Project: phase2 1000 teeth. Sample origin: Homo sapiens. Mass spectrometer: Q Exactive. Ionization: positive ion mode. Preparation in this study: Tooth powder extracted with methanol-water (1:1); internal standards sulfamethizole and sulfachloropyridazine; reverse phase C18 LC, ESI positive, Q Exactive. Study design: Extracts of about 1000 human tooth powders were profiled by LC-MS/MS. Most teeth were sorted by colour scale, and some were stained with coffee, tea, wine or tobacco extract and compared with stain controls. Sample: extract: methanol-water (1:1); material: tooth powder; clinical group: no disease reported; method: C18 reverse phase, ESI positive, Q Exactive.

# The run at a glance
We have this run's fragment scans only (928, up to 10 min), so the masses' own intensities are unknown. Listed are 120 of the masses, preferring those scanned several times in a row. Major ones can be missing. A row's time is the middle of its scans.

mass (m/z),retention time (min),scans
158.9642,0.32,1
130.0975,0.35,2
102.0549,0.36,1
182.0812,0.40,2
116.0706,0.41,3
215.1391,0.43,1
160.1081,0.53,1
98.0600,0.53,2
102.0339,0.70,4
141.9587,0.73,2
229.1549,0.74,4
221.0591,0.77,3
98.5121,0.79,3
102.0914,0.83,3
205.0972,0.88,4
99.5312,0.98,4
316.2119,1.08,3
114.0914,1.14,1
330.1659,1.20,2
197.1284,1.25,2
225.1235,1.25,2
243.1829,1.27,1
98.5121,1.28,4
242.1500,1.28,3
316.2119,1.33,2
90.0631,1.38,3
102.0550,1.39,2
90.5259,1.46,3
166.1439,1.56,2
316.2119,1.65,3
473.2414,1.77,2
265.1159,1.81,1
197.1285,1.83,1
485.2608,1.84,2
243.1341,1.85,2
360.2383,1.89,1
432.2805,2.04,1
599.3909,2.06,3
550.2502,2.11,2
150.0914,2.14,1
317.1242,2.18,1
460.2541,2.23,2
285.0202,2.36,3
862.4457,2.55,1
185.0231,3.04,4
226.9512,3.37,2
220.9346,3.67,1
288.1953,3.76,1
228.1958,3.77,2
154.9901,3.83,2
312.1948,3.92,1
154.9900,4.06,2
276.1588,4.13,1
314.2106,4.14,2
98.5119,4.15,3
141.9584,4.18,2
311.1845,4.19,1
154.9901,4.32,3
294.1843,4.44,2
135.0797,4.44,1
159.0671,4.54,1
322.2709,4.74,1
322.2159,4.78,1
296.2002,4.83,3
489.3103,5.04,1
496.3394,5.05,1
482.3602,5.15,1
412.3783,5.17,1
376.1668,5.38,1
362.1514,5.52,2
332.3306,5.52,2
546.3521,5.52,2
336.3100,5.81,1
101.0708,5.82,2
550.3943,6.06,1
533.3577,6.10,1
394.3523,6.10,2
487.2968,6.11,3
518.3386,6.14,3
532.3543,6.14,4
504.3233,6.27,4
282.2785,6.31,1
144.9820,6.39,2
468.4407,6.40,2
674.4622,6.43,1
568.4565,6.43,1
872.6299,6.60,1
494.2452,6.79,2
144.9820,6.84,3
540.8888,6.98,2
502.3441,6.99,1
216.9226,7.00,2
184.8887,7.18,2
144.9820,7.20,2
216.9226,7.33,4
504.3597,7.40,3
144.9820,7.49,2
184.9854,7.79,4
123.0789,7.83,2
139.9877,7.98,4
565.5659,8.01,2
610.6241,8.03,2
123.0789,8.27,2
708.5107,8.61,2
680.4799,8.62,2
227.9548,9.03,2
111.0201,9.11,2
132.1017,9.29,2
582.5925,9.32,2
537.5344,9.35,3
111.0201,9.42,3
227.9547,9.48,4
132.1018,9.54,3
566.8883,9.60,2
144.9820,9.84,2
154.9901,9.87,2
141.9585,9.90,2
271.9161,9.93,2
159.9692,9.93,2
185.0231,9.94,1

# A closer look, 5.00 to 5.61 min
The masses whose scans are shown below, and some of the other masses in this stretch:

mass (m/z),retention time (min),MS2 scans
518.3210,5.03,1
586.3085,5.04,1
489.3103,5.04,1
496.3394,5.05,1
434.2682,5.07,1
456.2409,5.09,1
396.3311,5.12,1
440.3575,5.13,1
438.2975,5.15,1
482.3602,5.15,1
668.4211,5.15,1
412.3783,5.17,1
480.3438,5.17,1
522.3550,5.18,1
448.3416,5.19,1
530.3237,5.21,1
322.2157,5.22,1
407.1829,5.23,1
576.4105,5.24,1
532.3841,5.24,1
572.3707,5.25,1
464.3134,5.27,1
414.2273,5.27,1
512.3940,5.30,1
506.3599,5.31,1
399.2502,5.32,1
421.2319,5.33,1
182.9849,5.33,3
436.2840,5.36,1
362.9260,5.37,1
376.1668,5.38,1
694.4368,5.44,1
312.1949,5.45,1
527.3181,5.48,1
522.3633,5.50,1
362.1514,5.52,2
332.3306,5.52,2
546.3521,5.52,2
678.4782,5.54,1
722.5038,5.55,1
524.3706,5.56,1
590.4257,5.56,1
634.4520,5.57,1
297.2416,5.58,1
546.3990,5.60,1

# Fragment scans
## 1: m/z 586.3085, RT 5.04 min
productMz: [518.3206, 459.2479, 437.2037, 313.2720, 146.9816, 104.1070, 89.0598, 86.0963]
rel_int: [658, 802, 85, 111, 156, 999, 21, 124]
By mass alone: 104.1070 C5H14NO+, 86.0963 C5H12N+. Possible markers: 104.1070 (choline). No formula scored well. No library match.

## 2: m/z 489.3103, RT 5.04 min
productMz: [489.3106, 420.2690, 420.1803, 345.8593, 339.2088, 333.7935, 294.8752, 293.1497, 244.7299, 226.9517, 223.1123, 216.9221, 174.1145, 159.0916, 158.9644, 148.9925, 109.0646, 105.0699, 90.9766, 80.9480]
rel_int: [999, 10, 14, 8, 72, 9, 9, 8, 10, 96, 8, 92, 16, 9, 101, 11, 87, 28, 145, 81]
By mass alone: 159.0916 C10H11N2+, 105.0699 C8H9+. No formula scored well. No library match.

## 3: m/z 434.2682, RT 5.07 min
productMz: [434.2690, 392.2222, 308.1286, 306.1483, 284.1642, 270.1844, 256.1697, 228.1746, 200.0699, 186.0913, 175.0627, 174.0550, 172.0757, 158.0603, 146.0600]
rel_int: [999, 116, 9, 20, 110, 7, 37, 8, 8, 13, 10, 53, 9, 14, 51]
Best ion formula, uncertain: C28H36NO3+. Estimated probability 0.74.

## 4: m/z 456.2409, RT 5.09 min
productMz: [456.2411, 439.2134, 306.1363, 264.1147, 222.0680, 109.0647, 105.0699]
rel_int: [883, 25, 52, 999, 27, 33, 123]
By mass alone: 105.0699 C8H9+. Ranked ion formulas (unconfirmed): C26H35ClN3O2+ 0.39. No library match.

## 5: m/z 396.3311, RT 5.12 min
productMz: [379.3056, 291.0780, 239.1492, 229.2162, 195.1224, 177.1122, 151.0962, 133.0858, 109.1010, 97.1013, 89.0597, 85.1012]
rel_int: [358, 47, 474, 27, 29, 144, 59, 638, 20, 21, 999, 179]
Precursor loses NH3 to 379.3056. [M+NH4]+ of C20H42O6; a weak lead is 2-[2-[2-[2-(2-decoxyethoxy)ethoxy]ethoxy]ethoxy]ethanol, CCCCCCCCCCOCCOCCOCCOCCOCCO or something close to it. Estimated probability 0.50. Class: Organooxygen compounds.

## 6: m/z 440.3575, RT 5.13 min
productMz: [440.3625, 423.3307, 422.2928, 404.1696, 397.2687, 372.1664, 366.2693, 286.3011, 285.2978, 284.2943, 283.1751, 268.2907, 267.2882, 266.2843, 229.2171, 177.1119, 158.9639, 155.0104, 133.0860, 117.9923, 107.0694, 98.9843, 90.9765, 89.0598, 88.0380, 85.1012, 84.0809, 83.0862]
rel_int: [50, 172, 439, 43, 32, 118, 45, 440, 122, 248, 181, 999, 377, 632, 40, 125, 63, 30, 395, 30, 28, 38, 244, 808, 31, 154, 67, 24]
Precursor loses NH3 to 423.3307. The ion is C22H50NO7+. This scan alone may not settle the call.

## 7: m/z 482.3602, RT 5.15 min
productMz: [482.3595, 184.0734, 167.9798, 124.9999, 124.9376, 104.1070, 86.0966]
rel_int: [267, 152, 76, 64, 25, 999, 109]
Likely the lipid LPC O-16:0 (C24H52NO6P, [M+H]+). Estimated probability 0.84.

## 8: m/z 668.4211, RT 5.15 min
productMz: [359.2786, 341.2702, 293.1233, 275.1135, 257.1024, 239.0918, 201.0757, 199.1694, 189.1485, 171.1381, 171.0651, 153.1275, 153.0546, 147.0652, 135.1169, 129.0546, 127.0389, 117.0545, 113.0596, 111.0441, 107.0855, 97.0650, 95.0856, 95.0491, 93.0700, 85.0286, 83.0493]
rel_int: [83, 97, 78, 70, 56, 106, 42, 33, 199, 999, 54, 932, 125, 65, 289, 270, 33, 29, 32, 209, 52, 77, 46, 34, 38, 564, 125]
Ion C32H62NO13+, likely [M+NH4]+ of C32H58O13; structure open. Estimated probability 0.97.
Ranked candidates for C32H58O13 [M+NH4]+:
- Rha-Rha-C10-C10, CCCCCCCC(CC(=O)O)OC(=O)CC(CCCCCCC)OC1OC(C)C(O)C(O)C1OC1OC(C)C(O)C(O)C1O: 0.33
- CCCCCCCC(CC(=O)O)OC(=O)CC(CCCCCCC)OC1OC(C)C(O)C(OC2OC(C)C(O)C(O)C2O)C1O: 0.06
- none of these: 0.61

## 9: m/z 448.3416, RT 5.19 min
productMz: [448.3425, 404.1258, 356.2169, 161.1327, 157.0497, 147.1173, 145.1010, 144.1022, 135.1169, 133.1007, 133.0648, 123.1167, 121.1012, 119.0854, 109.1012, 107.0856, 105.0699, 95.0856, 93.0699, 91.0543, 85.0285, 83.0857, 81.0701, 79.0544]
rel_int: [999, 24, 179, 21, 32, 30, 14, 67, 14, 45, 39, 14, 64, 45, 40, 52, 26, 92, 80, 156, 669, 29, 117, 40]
Level 3: C27H45NO4 | [M+H]+ | CAR 20:4 or isomer. Double-bond position and branching are not determined.

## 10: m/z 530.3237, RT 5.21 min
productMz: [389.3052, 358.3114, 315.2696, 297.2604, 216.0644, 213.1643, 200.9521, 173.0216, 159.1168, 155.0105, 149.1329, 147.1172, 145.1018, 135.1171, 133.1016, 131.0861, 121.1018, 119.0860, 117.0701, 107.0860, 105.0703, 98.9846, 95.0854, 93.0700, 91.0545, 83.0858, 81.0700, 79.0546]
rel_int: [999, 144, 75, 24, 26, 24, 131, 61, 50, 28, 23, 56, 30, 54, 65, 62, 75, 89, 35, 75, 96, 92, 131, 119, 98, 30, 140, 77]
Level 3: LPE 22:4 | C27H48NO7P | [M+H]+.

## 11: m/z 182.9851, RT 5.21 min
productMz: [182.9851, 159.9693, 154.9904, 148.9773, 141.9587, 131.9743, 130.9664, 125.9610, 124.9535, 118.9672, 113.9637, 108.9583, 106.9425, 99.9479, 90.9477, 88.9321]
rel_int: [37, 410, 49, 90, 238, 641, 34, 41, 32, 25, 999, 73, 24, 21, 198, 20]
Reads as iron adduct ion (FeC5H7N2O2+). Estimated probability 0.91.

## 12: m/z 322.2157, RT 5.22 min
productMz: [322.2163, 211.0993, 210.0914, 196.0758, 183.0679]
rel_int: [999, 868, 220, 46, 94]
Ion C22H28NO+, likely [M+H]+ of C22H27NO; structure open. Estimated probability 0.83.

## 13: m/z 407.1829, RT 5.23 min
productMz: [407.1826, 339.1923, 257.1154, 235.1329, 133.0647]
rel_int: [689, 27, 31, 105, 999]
Best ion formula, uncertain: C23H28NaO5+. Estimated probability 0.76. Class: Benzene and substituted derivatives.

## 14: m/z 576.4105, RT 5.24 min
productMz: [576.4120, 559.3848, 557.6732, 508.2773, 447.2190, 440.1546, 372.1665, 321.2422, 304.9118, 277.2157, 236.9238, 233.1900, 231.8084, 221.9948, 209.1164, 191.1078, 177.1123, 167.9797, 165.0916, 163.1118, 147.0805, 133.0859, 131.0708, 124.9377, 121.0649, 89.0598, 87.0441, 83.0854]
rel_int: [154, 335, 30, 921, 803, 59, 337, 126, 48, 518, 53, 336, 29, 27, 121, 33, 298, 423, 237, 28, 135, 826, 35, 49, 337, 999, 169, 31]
Ion C30H58NO9+, likely [M+NH4]+ of C30H54O9; structure open. Estimated probability 0.96.
Ranked candidates for C30H54O9 [M+NH4]+:
- CCCCCCCCc1ccc(OCCOCCOCCOCCOCCOCCOCCOCCO)cc1: 0.28
- Anapoe-X-114, CC(C)(C)CC(C)(C)c1ccc(OCCOCCOCCOCCOCCOCCOCCOCCO)cc1: 0.10
- none of these: 0.62

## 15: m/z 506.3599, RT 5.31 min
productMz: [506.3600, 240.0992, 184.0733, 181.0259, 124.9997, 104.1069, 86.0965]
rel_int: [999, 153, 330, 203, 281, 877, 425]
Tentatively the lipid LPC O-18:2 (C26H52NO6P, [M+H]+). Estimated probability 0.50.

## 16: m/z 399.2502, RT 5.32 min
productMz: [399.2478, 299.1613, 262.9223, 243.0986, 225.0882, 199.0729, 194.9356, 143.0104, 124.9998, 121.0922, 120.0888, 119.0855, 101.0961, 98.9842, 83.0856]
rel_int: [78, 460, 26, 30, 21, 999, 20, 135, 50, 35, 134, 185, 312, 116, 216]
Putatively Tri(butoxyethyl)phosphate (C18H39O7P, [M+H]+): CCCCOCCOP(=O)(OCCOCCCC)OCCOCCCC. Belongs to Organic phosphoric acids and derivatives.

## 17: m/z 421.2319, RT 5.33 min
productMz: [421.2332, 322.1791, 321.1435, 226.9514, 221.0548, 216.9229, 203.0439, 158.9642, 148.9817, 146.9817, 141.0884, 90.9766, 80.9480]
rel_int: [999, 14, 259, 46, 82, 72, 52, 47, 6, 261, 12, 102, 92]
Elutes with scan 16, and together they fit one molecule, C18H39O7P, as [M+H]+ there and [M+Na]+ here. [M+Na]+ of C18H39O7P, probably Tri(butoxyethyl)phosphate, CCCCOCCOP(=O)(OCCOCCCC)OCCOCCCC. Estimated probability 0.88. Class: Organic phosphoric acids and derivatives.
Ranked candidates for C18H39O7P [M+Na]+:
- Tri(butoxyethyl)phosphate, CCCCOCCOP(=O)(OCCOCCCC)OCCOCCCC: 0.88
- none of these: 0.12

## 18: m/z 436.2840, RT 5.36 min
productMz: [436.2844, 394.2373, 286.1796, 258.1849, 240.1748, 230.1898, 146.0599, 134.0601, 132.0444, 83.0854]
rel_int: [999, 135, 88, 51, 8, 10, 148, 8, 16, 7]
The ion is C28H38NO3+. Estimated probability 0.99.

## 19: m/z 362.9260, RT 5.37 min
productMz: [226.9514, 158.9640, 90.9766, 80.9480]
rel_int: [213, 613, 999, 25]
Likely salt cluster ion. Estimated probability 0.80.

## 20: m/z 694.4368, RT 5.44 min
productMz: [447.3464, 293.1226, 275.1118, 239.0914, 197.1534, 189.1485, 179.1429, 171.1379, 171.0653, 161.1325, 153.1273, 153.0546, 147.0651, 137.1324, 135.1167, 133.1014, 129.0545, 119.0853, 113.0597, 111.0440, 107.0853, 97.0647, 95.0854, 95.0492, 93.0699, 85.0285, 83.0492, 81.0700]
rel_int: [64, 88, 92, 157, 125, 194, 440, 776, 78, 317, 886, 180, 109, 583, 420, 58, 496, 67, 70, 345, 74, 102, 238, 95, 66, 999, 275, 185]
[M+NH4]+ of C34H60O13; a weak lead is CCCCCCC=CCC(CC(=O)O)OC(=O)CC(CCCCCCC)OC1OC(C)C(O)C(O)C1OC1OC(C)C(O)C(O)C1O or something close to it. Estimated probability 0.51. Class: Fatty Acyls.
Ranked candidates for C34H60O13 [M+NH4]+:
- CCCCCCC=CCC(CC(=O)O)OC(=O)CC(CCCCCCC)OC1OC(C)C(O)C(O)C1OC1OC(C)C(O)C(O)C1O: 0.16
- CCCCCC=CCCC(CC(=O)OC(CCCCCCC)CC(=O)O)OC1OC(C)C(O)C(O)C1OC1OC(C)C(O)C(O)C1O: 0.03
- none of these: 0.81

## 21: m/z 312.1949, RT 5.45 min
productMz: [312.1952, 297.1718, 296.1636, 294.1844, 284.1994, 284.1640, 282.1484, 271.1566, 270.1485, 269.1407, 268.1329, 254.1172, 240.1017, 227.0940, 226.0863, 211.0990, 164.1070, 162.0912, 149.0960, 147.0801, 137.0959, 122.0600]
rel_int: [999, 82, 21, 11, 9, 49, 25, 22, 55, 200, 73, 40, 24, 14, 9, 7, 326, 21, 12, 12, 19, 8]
Precursor loses C2H4 to 284.1640, C3H6 to 270.1485. [M+H]+ of C20H25NO2; a weak lead is CC1=CC(=O)C(C(C)C)=CC1=Nc1cc(C(C)C)c(O)cc1C or something close to it. Estimated probability 0.51.
Ranked candidates for C20H25NO2 [M+H]+:
- CC1=CC(=O)C(C(C)C)=CC1=Nc1cc(C(C)C)c(O)cc1C: 0.41
- none of these: 0.59

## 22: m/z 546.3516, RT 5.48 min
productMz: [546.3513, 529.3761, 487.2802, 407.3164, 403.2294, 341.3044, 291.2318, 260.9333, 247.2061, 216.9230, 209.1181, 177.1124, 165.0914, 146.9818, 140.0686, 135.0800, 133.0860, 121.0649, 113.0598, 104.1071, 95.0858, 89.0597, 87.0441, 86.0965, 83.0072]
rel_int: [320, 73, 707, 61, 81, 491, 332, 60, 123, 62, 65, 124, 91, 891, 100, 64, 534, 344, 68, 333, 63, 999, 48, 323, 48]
C26H54NO7P, [M+Na]+: LPC 18:0 or an isomer (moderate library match).

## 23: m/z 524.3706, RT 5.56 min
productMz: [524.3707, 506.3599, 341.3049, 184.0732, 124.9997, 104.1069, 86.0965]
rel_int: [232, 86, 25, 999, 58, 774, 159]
Elutes with scan 22, and together they fit one molecule, C26H54NO7P, as [M+Na]+ there and [M+H]+ here. [M+H]+ of LPC 18:0, C26H54NO7P (rule-based lipid annotation).

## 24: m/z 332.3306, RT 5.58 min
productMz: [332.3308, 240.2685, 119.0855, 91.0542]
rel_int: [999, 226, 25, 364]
[M]+ of C23H42N: Benzyl-dimethyl-tetradecylammonium, CCCCCCCCCCCCCC[N+](C)(C)Cc1ccccc1, or an isomer much like it. Estimated probability 0.99. Class: Benzene and substituted derivatives.

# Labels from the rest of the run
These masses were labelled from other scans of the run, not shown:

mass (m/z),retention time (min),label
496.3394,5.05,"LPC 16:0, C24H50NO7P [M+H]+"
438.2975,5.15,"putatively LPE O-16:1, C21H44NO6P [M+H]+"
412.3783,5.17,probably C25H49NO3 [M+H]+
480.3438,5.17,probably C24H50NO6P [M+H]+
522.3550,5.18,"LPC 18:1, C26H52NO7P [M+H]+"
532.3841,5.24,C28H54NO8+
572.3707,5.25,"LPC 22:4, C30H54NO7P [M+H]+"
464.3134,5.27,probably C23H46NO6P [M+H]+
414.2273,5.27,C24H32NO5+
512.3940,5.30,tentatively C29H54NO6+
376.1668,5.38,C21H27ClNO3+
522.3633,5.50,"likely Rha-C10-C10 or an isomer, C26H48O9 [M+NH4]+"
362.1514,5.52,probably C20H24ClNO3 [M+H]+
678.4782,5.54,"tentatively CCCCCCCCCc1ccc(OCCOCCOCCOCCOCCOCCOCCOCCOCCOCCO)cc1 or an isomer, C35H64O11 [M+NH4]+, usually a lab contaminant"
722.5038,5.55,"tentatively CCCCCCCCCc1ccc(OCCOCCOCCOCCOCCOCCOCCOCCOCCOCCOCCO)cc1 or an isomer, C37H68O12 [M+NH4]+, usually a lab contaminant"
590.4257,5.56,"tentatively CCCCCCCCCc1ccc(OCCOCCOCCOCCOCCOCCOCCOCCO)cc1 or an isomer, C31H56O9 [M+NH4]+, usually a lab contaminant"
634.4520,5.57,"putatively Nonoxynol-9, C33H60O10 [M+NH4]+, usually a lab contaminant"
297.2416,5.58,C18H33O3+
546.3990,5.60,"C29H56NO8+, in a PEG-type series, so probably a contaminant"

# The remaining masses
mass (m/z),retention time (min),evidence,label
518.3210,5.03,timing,probably [M+Na]+ of the molecule that gives 496.3394 (LPC 16:0)
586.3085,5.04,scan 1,unassigned
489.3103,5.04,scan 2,unassigned
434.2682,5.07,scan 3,tentatively C28H36NO3+
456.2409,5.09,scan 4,unassigned
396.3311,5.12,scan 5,"tentatively 2-[2-[2-[2-(2-decoxyethoxy)ethoxy]ethoxy]ethoxy]ethanol or an isomer, C20H42O6 [M+NH4]+, usually a lab contaminant"
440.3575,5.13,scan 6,probably C22H50NO7+
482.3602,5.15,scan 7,"likely LPC O-16:0, C24H52NO6P [M+H]+"
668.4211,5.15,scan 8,probably C32H58O13 [M+NH4]+
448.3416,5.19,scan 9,"tentatively CAR 20:4 or an isomer, C27H45NO4 [M+H]+"
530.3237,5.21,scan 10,"LPE 22:4, C27H48NO7P [M+H]+"
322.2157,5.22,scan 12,probably C22H27NO [M+H]+
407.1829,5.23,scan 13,tentatively C23H28NaO5+
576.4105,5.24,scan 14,probably C30H54O9 [M+NH4]+
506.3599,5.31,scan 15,"tentatively LPC O-18:2, C26H52NO6P [M+H]+"
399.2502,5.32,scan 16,"putatively Tri(butoxyethyl)phosphate, C18H39O7P [M+H]+, usually a lab contaminant"
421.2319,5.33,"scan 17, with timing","probably [M+Na]+ of the molecule that gives 399.2502 (putatively Tri(butoxyethyl)phosphate), usually a lab contaminant"
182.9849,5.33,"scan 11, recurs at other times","probably an iron adduct ion (perhaps background, or a peak's tail)"
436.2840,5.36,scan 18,C28H38NO3+
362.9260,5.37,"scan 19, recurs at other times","probably a salt cluster ion (perhaps background, or a peak's tail)"
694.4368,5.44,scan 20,"tentatively CCCCCCC=CCC(CC(=O)O)OC(=O)CC(CCCCCCC)OC1OC(C)C(O)C(O)C1OC1OC(C)C(O)C(O)C1O or an isomer, C34H60O13 [M+NH4]+"
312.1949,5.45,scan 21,"tentatively CC1=CC(=O)C(C(C)C)=CC1=Nc1cc(C(C)C)c(O)cc1C or an isomer, C20H25NO2 [M+H]+"
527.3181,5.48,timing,probably [M+Na]+ of the molecule that gives 522.3633 (likely Rha-C10-C10 or an isomer)
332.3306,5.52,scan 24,"Benzyl-dimethyl-tetradecylammonium or an isomer, C23H42N [M]+, usually a lab contaminant"
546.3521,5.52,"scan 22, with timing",probably [M+Na]+ of the molecule that gives 524.3706 (LPC 18:0)
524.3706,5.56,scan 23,"LPC 18:0, C26H54NO7P [M+H]+"

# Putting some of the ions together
- At 5.05 min, 2 masses probably come from one molecule, LPC 16:0 (C24H50NO7P): 496.3394 [M+H]+ and 518.3210 [M+Na]+.
- At 5.32 min, 2 masses probably come from one molecule, putatively Tri(butoxyethyl)phosphate (C18H39O7P), usually a lab contaminant: 399.2502 [M+H]+ and 421.2319 [M+Na]+.
- At 5.50 min, 2 masses probably come from one molecule, likely Rha-C10-C10 or an isomer (C26H48O9): 522.3633 [M+NH4]+ and 527.3181 [M+Na]+.
- At 5.56 min, 2 masses probably come from one molecule, LPC 18:0 (C26H54NO7P): 524.3706 [M+H]+ and 546.3521 [M+Na]+.